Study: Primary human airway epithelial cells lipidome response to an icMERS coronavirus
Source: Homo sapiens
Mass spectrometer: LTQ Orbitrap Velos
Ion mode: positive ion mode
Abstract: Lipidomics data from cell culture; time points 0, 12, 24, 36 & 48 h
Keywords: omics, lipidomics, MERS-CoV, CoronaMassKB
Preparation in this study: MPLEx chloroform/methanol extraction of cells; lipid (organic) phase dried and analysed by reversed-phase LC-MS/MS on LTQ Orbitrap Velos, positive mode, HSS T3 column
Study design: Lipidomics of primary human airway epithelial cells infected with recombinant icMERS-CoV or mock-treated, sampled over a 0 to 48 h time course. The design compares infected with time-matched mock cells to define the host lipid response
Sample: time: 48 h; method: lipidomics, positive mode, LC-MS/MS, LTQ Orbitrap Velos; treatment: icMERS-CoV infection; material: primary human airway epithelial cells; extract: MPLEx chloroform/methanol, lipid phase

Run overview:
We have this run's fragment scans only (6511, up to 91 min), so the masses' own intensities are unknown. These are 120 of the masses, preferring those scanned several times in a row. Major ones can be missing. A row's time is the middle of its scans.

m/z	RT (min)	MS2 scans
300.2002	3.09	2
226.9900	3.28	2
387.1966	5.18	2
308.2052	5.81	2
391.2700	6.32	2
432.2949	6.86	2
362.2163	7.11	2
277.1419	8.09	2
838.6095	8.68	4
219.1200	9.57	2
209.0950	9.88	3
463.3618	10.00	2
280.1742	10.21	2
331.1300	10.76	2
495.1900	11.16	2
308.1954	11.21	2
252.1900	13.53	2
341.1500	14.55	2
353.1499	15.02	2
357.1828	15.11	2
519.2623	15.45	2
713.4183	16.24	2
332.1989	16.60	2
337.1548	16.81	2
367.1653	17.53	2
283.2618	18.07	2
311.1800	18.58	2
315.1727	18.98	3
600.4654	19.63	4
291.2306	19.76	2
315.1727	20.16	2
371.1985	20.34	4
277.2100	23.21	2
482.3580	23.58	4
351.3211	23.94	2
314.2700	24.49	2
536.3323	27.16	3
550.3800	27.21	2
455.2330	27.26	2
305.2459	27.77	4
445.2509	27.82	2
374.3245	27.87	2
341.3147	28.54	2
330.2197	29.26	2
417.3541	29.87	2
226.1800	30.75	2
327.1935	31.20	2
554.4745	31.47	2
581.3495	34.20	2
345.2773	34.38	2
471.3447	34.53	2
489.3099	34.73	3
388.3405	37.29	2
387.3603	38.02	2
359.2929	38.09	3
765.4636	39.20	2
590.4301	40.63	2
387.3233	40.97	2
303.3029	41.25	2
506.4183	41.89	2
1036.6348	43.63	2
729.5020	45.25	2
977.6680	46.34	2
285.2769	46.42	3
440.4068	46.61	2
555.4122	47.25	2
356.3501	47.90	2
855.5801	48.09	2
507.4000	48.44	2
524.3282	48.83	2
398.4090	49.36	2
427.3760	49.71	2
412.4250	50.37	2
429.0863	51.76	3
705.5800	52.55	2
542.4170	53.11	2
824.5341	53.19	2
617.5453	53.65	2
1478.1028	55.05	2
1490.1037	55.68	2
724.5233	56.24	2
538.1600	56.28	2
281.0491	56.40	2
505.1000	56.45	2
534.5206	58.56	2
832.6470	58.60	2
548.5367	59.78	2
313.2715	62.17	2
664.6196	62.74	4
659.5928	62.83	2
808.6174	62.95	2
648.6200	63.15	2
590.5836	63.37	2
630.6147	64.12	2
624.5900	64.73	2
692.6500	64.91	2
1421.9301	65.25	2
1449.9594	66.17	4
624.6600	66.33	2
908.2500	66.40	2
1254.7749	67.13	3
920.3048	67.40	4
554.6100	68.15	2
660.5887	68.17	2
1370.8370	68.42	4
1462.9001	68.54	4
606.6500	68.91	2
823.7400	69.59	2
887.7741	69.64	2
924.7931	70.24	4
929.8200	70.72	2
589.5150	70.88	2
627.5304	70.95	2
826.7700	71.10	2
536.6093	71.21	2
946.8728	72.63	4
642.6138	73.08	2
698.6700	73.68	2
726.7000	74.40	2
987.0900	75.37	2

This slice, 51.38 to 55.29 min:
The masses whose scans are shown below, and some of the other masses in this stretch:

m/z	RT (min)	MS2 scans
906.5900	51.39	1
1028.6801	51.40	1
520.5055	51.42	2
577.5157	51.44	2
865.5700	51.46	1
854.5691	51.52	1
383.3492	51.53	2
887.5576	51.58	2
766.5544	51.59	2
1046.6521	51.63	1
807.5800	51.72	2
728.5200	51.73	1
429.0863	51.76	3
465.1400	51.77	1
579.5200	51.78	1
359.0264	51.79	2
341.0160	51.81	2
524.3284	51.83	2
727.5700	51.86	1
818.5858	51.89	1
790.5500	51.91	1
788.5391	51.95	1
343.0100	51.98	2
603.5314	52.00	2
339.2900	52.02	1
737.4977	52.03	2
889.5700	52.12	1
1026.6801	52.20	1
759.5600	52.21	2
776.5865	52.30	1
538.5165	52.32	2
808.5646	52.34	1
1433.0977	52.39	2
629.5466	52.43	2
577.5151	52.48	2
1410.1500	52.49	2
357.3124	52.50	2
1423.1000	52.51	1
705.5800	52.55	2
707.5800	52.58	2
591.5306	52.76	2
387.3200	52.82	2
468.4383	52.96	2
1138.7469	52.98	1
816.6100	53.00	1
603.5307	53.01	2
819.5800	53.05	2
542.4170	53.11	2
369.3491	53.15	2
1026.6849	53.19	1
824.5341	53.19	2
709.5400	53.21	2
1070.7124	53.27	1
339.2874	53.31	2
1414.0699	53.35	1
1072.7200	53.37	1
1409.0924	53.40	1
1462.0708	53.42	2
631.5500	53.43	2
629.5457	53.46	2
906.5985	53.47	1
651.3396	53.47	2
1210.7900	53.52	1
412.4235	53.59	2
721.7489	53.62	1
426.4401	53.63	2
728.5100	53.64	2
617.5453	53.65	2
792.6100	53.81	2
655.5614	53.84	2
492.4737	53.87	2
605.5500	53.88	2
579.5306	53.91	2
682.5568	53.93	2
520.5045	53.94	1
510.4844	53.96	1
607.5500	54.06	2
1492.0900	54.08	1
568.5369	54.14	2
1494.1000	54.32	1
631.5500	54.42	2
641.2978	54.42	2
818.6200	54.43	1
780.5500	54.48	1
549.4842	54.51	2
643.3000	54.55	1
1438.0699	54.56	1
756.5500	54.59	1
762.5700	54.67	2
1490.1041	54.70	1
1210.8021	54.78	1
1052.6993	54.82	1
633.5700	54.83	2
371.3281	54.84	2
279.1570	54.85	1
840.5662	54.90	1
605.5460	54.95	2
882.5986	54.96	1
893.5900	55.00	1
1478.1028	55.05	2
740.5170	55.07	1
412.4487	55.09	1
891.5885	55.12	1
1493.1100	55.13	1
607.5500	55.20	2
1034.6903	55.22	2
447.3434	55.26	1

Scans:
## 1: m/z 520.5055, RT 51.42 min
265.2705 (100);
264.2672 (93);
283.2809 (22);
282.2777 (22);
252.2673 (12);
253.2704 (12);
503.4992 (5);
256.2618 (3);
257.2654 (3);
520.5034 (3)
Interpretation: The fragments point to ceramide: Cer 18:1;O2/16:0, C34H67NO3, [M+H-H2O]+.
Peak formulas, by exact mass: 252.2673: C17H34N+; 264.2672: C18H34N+; 282.2777: C18H36NO+; 520.5034: precursor

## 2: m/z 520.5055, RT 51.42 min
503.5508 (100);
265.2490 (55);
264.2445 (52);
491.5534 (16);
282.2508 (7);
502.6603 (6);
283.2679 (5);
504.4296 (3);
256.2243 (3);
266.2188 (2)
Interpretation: Ion formula C34H66NO2+; adduct and structure open. A better scan would help confirm this. Much of the strong signal is not assigned to this ion.

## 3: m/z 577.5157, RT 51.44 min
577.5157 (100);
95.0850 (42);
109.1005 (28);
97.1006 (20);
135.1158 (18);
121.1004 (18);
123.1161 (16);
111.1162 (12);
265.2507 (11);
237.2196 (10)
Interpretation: Ion formula C37H69O4+; adduct and structure open.
Peak formulas, by exact mass: 95.0850: C7H11+; 97.1006: C7H13+; 109.1005: C8H13+; 111.1162: C8H15+; 121.1004: C9H13+; 123.1161: C9H15+; 135.1158: C10H15+; 237.2196: C16H29O+; 265.2507: C18H33O+; 577.5157: precursor

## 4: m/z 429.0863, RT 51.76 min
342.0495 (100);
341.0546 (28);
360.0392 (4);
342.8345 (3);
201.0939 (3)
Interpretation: Reads as siloxane background ion. A better scan would help confirm this.

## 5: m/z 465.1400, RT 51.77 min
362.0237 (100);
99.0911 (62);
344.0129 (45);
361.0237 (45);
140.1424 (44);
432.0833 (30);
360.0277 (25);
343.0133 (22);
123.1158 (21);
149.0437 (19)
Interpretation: Small ions: 140.1424 C9H18N+, 123.1158 C9H15+, 99.0911 C5H11N2+.

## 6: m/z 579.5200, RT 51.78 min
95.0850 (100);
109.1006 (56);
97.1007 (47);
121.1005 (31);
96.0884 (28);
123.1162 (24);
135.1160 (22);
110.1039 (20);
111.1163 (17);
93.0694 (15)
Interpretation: Small ions: 135.1160 C10H15+, 123.1162 C9H15+, 121.1005 C9H13+, 111.1163 C8H15+, 109.1006 C8H13+, 97.1007 C7H13+, 95.0850 C7H11+, 93.0694 C7H9+.

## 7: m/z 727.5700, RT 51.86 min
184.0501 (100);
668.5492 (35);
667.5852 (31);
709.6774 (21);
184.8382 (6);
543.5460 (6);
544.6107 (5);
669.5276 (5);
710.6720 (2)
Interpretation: Formula candidates: C41H80N2O6P+ 0.27.

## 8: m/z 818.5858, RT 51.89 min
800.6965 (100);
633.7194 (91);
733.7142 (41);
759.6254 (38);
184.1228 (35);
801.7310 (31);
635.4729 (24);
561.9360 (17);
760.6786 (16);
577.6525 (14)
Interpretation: Best ion formula, uncertain: C44H85NO10P+. Much of the strong signal is not assigned to this ion.

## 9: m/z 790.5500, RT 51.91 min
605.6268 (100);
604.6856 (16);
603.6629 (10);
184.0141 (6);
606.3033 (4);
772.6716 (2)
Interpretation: Best ion formula, uncertain: C42H79NO10P+. What was isolated is the M+2 isotope of that ion.

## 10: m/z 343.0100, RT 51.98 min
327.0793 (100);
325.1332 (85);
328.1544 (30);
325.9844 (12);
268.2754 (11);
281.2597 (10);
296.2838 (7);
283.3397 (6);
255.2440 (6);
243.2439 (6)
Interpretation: Reads as inorganic or metal-containing ion. A better scan would help confirm this.

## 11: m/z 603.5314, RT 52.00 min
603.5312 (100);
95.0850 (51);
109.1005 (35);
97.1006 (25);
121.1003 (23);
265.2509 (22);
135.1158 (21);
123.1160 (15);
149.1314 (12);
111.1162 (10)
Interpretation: Ion formula C39H71O4+; adduct and structure open.
Peak formulas, by exact mass: 95.0850: C7H11+; 97.1006: C7H13+; 109.1005: C8H13+; 111.1162: C8H15+; 121.1003: C9H13+; 123.1160: C9H15+; 135.1158: C10H15+; 149.1314: C11H17+; 265.2509: C18H33O+; 603.5312: precursor

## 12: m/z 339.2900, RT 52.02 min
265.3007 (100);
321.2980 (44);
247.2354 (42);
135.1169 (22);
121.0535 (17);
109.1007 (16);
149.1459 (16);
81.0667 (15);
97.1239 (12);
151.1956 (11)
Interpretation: Small ions: 135.1169 C10H15+, 109.1007 C8H13+.

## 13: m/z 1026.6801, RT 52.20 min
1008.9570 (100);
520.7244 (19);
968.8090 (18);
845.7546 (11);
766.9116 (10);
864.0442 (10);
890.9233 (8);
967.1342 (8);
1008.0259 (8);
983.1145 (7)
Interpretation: Best ion formula, uncertain: C52H98NO18+. What was isolated is the M+2 isotope of that ion.

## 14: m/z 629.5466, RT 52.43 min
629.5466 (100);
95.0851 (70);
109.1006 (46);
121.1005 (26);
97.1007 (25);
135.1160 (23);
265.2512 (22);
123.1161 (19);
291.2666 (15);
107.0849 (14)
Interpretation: Best ion formula, uncertain: C41H73O4+.
Peak formulas, by exact mass: 95.0851: C7H11+; 97.1007: C7H13+; 107.0849: C8H11+; 109.1006: C8H13+; 121.1005: C9H13+; 123.1161: C9H15+; 135.1160: C10H15+; 265.2512: C18H33O+; 291.2666: C20H35O+; 629.5466: precursor

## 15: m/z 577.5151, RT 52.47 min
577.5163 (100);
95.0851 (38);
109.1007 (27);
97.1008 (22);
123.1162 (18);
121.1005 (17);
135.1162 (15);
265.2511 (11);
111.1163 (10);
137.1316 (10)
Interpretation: Ion formula C37H69O4+; adduct and structure open.
Peak formulas, by exact mass: 95.0851: C7H11+; 97.1008: C7H13+; 109.1007: C8H13+; 111.1163: C8H15+; 121.1005: C9H13+; 123.1162: C9H15+; 135.1162: C10H15+; 137.1316: C10H17+; 265.2511: C18H33O+; 577.5163: precursor

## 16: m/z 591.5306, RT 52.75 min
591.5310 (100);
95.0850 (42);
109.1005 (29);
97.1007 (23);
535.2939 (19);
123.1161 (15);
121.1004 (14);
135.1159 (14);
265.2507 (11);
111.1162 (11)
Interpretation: C38H71O4+; most likely C38H72O5 as [M+H-H2O]+. No structure assigned. Likely class: Glycerolipids.
Peak formulas, by exact mass: 95.0850: C7H11+; 97.1007: C7H13+; 109.1005: C8H13+; 111.1162: C8H15+; 121.1004: C9H13+; 123.1161: C9H15+; 135.1159: C10H15+; 265.2507: C18H33O+; 591.5310: precursor

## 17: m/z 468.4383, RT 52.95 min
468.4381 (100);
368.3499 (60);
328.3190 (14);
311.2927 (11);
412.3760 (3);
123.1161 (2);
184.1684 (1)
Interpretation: Likely CCCCCCCCCCCCCCCCCC(=O)OCCN1C(C)(C)CC(O)CC1(C)C or a close isomer (C29H57NO3, [M+H]+).
Peak formulas, by exact mass: 311.2927: C20H39O2+; 328.3190: C20H42NO2+; 368.3499: C23H46NO2+; 412.3760: C25H50NO3+ (C4H8 lost); 468.4381: precursor

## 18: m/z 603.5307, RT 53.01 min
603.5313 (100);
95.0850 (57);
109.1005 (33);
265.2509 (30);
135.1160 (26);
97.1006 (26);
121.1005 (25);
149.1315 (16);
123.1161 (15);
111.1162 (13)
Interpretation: C39H71O4+; most likely C39H72O5 as [M+H-H2O]+. No structure assigned.
Peak formulas, by exact mass: 95.0850: C7H11+; 97.1006: C7H13+; 109.1005: C8H13+; 111.1162: C8H15+; 121.1005: C9H13+; 123.1161: C9H15+; 135.1160: C10H15+; 149.1315: C11H17+; 265.2509: C18H33O+; 603.5313: precursor

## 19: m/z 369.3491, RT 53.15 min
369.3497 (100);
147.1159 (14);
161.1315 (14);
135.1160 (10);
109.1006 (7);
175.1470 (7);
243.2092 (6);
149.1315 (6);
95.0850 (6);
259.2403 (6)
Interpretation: Ion formula C27H45+; adduct and structure open.
Peak formulas, by exact mass: 95.0850: C7H11+; 109.1006: C8H13+; 135.1160: C10H15+; 147.1159: C11H15+; 149.1315: C11H17+; 161.1315: C12H17+; 175.1470: C13H19+; 243.2092: C18H27+; 259.2403: C19H31+; 369.3497: precursor

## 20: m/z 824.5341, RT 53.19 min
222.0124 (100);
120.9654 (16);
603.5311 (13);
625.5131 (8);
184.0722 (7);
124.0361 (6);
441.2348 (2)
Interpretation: C43H80NNaO10P+; most likely C43H80NO10P as [M+Na]+. No structure assigned.
Possible structures for C43H80NO10P [M+Na]+ (probability): CCCCCCCCC=CCCCCCCCC(=O)OCC(COP(=O)(O)OCC(N)C(=O)OC)OC(=O)CCCCCCCC=CCCCCCCCC: 25%; CCCCCCCCC=CCCCCCCCC(=O)OCC(COP(=O)(O)OCCNCC(=O)O)OC(=O)CCCCCCCC=CCCCCCCCC (in silico): 5%; not listed: 70%
Peak formulas, by exact mass: 124.0361: C4H7NNaO2+; 222.0124: C4H10NNaO6P+

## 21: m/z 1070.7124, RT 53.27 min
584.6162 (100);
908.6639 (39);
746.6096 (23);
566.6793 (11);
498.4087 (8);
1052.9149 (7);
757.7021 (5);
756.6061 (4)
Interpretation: Mass differences fit C6H10O5 to 908.6639, C12H20O10 to 746.6096.

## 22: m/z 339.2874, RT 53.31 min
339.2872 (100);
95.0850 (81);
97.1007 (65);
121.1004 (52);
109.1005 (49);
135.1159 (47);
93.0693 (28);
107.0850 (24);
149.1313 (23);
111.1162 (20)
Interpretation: Ion formula C21H39O3+; adduct and structure open.
Peak formulas, by exact mass: 93.0693: C7H9+; 95.0850: C7H11+; 97.1007: C7H13+; 107.0850: C8H11+; 109.1005: C8H13+; 111.1162: C8H15+; 121.1004: C9H13+; 135.1159: C10H15+; 149.1313: C11H17+; 339.2872: precursor

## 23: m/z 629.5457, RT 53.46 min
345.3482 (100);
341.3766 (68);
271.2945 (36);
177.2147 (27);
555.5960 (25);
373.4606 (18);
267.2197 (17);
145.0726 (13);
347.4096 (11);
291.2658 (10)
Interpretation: Best ion formula, uncertain: C41H73O4+.
Peak formulas, by exact mass: 291.2658: C20H35O+; 341.3766: C23H49O+; 345.3482: C25H45+

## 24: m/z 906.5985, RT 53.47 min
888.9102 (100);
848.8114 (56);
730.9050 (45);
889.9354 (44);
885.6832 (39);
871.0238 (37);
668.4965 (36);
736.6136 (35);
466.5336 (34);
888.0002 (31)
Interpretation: Best ion formula, uncertain: C47H89NO13P+. A better scan would help confirm this. Much of the strong signal is not assigned to this ion.

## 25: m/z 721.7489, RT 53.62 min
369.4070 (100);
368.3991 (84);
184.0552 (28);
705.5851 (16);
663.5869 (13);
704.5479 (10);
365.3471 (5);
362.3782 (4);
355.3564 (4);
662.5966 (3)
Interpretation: Formula candidates: C47H97N2O2+ 0.08.

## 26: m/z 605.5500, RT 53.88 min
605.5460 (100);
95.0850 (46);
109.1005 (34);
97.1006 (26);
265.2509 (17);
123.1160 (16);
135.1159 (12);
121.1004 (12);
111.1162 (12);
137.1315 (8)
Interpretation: C39H73O4+; most likely C39H74O5 as [M+H-H2O]+. No structure assigned.
Peak formulas, by exact mass: 95.0850: C7H11+; 97.1006: C7H13+; 109.1005: C8H13+; 111.1162: C8H15+; 121.1004: C9H13+; 123.1160: C9H15+; 135.1159: C10H15+; 137.1315: C10H17+; 265.2509: C18H33O+; 605.5460: precursor

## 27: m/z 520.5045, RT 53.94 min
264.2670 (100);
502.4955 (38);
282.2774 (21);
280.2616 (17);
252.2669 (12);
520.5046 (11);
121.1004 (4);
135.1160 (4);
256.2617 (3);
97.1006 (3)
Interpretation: The fragments point to ceramide: Cer 18:1;O2/16:0, C34H67NO3, [M+H-H2O]+.
Peak formulas, by exact mass: 121.1004: C9H13+; 252.2669: C17H34N+; 264.2670: C18H34N+; 280.2616: C18H34NO+; 282.2774: C18H36NO+; 502.4955: C34H64NO+ (H2O lost); 520.5046: precursor

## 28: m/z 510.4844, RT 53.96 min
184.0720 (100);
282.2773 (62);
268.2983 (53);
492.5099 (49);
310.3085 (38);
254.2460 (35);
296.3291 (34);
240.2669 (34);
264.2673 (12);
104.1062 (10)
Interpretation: Small ions: 104.1062 C5H14NO+.

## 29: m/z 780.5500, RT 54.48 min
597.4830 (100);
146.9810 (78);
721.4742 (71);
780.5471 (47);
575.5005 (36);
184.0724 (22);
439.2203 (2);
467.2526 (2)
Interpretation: C42H80NNaO8P+; most likely C42H80NO8P as [M+Na]+. No structure assigned.
Peak formulas, by exact mass: 146.9810: C2H5NaO4P+; 721.4742: C39H71NaO8P+ (C3H9N lost); 780.5471: precursor

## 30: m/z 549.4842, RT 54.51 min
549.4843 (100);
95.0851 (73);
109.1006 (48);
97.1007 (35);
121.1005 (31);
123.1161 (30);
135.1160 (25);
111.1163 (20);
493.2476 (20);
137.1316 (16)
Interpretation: C35H65O4+; most likely C35H66O5 as [M+H-H2O]+. No structure assigned. Likely class: Glycerolipids.
Peak formulas, by exact mass: 95.0851: C7H11+; 97.1007: C7H13+; 109.1006: C8H13+; 111.1163: C8H15+; 121.1005: C9H13+; 123.1161: C9H15+; 135.1160: C10H15+; 137.1316: C10H17+; 549.4843: precursor

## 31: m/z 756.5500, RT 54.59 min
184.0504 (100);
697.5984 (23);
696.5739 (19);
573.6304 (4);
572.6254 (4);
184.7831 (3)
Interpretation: Formula candidates: C42H79NO8P+ 0.38.

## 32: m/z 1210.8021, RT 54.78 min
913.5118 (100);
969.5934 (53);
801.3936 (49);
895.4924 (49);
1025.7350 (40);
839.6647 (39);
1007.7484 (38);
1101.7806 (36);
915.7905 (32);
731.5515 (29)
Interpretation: Best ion formula, uncertain: C61H109N11NaO12+. A better scan would help confirm this.
Possible structures for C61H109N11O12 [M+Na]+ (probability): Cyclosporin B, CC=CCC(C)C(O)C1C(=O)NC(C)C(=O)N(C)CC(=O)N(C)C(CC(C)C)C(=O)NC(C(C)C)C(=O)N(C)C(CC(C)C)C(=O)NC(C)C(=O)NC(C)C(=O)N(C)C(CC(C)C)C(=O)N(C)C(CC(C)C)C(=O)N(C)C(C(C)C)C(=O)N1C: 9%; Cyclosporin E, CC=CCC(C)C(O)C1C(=O)NC(CC)C(=O)N(C)CC(=O)N(C)C(CC(C)C)C(=O)NC(C(C)C)C(=O)N(C)C(CC(C)C)C(=O)NC(C)C(=O)NC(C)C(=O)N(C)C(CC(C)C)C(=O)N(C)C(CC(C)C)C(=O)NC(C(C)C)C(=O)N1C: 7%; CC=CCC(C)C(O)C1C(O)=NC(CC)C(=O)N(C)CC(=O)N(C)C(CC(C)C)C(O)=NC(C(C)C)C(O)=NC(CC(C)C)C(O)=NC(C)C(O)=NC(C)C(=O)N(C)C(CC(C)C)C(=O)N(C)C(CC(C)C)C(=O)N(C)C(C(C)C)C(=O)N1C: 5%; cyclosporin A metabolite M21, CC=CCC(C)C(O)C1C(=O)NC(CC)C(=O)N(C)CC(=O)NC(CC(C)C)C(=O)NC(C(C)C)C(=O)N(C)C(CC(C)C)C(=O)NC(C)C(=O)NC(C)C(=O)N(C)C(CC(C)C)C(=O)N(C)C(CC(C)C)C(=O)N(C)C(C(C)C)C(=O)N1C: 4%; not listed: 75%
Peak formulas, by exact mass: 895.4924: C42H68N10NaO10+; 913.5118: C44H72N7NaO12+•

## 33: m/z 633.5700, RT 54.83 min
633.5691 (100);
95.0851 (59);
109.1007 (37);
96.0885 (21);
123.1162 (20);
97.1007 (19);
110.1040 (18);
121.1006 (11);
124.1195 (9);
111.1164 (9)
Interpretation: Small ions: 123.1162 C9H15+, 121.1006 C9H13+, 111.1164 C8H15+, 109.1007 C8H13+, 97.1007 C7H13+, 95.0851 C7H11+.

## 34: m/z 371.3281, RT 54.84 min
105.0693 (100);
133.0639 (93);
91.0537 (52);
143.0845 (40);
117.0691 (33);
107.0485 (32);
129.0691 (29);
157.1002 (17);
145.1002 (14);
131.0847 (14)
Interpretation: Best ion formula, uncertain: C26H43O+.
Peak formulas, by exact mass: 91.0537: C7H7+; 105.0693: C8H9+; 107.0485: C7H7O+; 117.0691: C9H9+; 129.0691: C10H9+; 131.0847: C10H11+; 133.0639: C9H9O+; 143.0845: C11H11+; 145.1002: C11H13+; 157.1002: C12H13+

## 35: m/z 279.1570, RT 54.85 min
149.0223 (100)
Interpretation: C16H23O4+; most likely C16H22O4 as [M+H]+. No structure assigned. A better scan would help confirm this.
Possible structures for C16H22O4 [M+H]+ (probability): Dibutyl phthalate, CCCCOC(=O)c1ccccc1C(=O)OCCCC: 31%; Diisobutyl phthalate, CC(C)COC(=O)c1ccccc1C(=O)OCC(C)C: 5%; Octyl hydrogen phthalate, CCCCCCCCOC(=O)c1ccccc1C(=O)O: 5%; not listed: 59%
Peak formulas, by exact mass: 149.0223: C8H5O3+

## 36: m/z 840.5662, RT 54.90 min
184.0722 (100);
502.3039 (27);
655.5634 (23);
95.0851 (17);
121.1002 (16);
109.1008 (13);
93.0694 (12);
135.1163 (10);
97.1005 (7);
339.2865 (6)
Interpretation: Likely the lipid PS 40:4 (C46H82NO10P, [M+H]+).
Peak formulas, by exact mass: 93.0694: C7H9+; 95.0851: C7H11+; 97.1005: C7H13+; 109.1008: C8H13+; 121.1002: C9H13+; 135.1163: C10H15+; 184.0722: C5H15NO4P+; 339.2865: C21H39O3+; 502.3039: C26H47O7P+•; 655.5634: C43H75O4+

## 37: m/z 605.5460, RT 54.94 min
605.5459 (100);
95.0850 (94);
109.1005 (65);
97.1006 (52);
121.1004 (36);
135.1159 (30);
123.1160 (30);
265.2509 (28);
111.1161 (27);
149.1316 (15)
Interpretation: C39H73O4+; most likely C39H74O5 as [M+H-H2O]+. No structure assigned.
Peak formulas, by exact mass: 95.0850: C7H11+; 97.1006: C7H13+; 109.1005: C8H13+; 111.1161: C8H15+; 121.1004: C9H13+; 123.1160: C9H15+; 135.1159: C10H15+; 149.1316: C11H17+; 265.2509: C18H33O+; 605.5459: precursor

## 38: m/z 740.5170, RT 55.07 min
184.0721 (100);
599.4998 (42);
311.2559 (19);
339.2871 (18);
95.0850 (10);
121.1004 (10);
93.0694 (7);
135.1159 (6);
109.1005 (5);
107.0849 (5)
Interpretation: Ion formula C41H75NO8P+; adduct and structure open. Likely class: Glycerophospholipids.
Peak formulas, by exact mass: 93.0694: C7H9+; 95.0850: C7H11+; 107.0849: C8H11+; 109.1005: C8H13+; 121.1004: C9H13+; 135.1159: C10H15+; 184.0721: C5H15NO4P+; 311.2559: C19H35O3+; 339.2871: C21H39O3+; 599.4998: C39H67O4+

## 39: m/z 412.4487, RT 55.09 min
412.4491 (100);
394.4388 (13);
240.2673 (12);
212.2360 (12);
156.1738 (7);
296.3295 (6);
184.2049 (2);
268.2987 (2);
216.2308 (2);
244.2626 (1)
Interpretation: C27H58NO+; most likely C27H57NO as [M+H]+. No structure assigned. Likely class: Organonitrogen compounds.
Peak formulas, by exact mass: 156.1738: C10H22N+; 184.2049: C12H26N+; 212.2360: C14H30N+; 216.2308: C13H30NO+; 240.2673: C16H34N+; 244.2626: C15H34NO+; 268.2987: C18H38N+; 296.3295: C20H42N+; 394.4388: C27H56N+ (H2O lost); 412.4491: precursor

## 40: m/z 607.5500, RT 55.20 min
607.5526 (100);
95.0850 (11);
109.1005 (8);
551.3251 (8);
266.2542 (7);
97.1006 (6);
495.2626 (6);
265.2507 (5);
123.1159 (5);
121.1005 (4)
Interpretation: Small ions: 123.1159 C9H15+, 121.1005 C9H13+, 109.1005 C8H13+, 97.1006 C7H13+, 95.0850 C7H11+.

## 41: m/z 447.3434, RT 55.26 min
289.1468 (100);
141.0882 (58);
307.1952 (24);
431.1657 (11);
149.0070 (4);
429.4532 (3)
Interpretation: Best ion formula, uncertain: C28H47O4+. Much of the strong signal is not assigned to this ion.

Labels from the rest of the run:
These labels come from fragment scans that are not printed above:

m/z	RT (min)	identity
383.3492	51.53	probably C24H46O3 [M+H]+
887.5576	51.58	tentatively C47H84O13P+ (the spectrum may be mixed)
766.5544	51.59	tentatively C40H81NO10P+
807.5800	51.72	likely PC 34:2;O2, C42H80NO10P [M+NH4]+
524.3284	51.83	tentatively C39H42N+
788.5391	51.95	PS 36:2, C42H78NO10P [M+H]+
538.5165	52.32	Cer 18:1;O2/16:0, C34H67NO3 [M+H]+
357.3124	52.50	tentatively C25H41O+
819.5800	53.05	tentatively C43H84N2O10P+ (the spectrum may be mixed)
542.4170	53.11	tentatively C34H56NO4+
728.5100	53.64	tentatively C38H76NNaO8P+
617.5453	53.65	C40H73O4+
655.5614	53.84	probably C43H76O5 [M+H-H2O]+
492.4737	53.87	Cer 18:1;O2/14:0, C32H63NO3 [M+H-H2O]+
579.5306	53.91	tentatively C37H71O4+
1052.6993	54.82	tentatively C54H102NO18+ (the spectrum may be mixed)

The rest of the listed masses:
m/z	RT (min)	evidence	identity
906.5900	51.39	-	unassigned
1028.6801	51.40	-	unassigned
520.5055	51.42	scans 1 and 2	Cer 18:1;O2/16:0, C34H67NO3 [M+H-H2O]+
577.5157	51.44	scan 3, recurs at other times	C37H69O4+ (perhaps background, or a peak's tail)
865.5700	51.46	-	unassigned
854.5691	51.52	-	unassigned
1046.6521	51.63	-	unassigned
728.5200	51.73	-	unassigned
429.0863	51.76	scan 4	probably a siloxane background ion
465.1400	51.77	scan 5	unassigned
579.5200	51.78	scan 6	unassigned
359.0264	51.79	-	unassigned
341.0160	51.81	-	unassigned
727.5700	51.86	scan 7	unassigned
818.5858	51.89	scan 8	tentatively C44H85NO10P+ (the spectrum may be mixed)
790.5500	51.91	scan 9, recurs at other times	perhaps an isotope peak of C42H79NO10P+ (perhaps background, or a peak's tail)
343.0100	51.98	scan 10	probably an inorganic or metal-containing ion
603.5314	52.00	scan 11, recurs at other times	C39H71O4+ (perhaps background, or a peak's tail)
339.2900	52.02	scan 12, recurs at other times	unassigned (perhaps background, or a peak's tail)
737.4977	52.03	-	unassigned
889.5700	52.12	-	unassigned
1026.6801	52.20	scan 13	perhaps an isotope peak of C52H98NO18+
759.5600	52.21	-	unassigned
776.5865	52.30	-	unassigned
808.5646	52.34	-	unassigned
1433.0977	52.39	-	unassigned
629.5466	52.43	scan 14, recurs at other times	tentatively C41H73O4+ (perhaps background, or a peak's tail)
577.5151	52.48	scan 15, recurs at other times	C37H69O4+ (perhaps background, or a peak's tail)
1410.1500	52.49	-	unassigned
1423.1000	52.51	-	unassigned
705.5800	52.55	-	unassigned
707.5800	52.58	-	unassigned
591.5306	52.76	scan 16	probably C38H72O5 [M+H-H2O]+
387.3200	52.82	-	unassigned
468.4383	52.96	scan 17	likely CCCCCCCCCCCCCCCCCC(=O)OCCN1C(C)(C)CC(O)CC1(C)C or an isomer, C29H57NO3 [M+H]+, usually a lab contaminant
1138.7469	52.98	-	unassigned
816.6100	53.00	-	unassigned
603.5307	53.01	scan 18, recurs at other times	probably C39H72O5 [M+H-H2O]+ (perhaps background, or a peak's tail)
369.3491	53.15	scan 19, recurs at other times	C27H45+ (perhaps background, or a peak's tail)
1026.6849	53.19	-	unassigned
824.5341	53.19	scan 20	probably C43H80NO10P [M+Na]+
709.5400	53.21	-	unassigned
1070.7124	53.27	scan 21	unassigned
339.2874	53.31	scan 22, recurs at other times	C21H39O3+ (perhaps background, or a peak's tail)
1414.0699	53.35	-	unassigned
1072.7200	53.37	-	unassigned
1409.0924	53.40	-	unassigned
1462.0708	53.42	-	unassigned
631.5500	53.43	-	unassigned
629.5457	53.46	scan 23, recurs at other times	tentatively C41H73O4+ (perhaps background, or a peak's tail)
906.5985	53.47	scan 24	tentatively C47H89NO13P+ (the spectrum may be mixed)
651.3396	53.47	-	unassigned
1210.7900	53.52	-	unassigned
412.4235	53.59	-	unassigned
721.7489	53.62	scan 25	unassigned
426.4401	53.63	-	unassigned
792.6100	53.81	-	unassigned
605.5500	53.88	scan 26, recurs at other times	probably C39H74O5 [M+H-H2O]+ (perhaps background, or a peak's tail)
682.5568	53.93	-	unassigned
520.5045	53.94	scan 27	Cer 18:1;O2/16:0, C34H67NO3 [M+H-H2O]+
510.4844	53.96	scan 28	unassigned
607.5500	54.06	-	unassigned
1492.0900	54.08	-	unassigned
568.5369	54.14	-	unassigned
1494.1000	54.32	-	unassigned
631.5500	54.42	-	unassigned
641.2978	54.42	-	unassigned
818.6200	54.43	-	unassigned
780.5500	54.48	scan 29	probably C42H80NO8P [M+Na]+
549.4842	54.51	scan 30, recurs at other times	probably C35H66O5 [M+H-H2O]+ (perhaps background, or a peak's tail)
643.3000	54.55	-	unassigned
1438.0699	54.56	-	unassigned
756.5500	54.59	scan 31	unassigned
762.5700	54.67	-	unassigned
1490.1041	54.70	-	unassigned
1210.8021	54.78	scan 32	tentatively C61H109N11NaO12+
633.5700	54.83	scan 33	unassigned
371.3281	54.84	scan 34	tentatively C26H43O+
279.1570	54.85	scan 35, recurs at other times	probably C16H22O4 [M+H]+ (perhaps background, or a peak's tail)
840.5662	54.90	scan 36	likely PS 40:4, C46H82NO10P [M+H]+
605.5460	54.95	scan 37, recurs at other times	probably C39H74O5 [M+H-H2O]+ (perhaps background, or a peak's tail)
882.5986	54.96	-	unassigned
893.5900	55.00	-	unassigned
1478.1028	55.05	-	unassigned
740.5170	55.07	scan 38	C41H75NO8P+
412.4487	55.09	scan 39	probably C27H57NO [M+H]+
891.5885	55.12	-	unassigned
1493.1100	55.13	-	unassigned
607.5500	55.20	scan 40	unassigned
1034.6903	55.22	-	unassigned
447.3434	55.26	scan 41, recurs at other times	tentatively C28H47O4+ (the spectrum may be mixed) (perhaps background, or a peak's tail)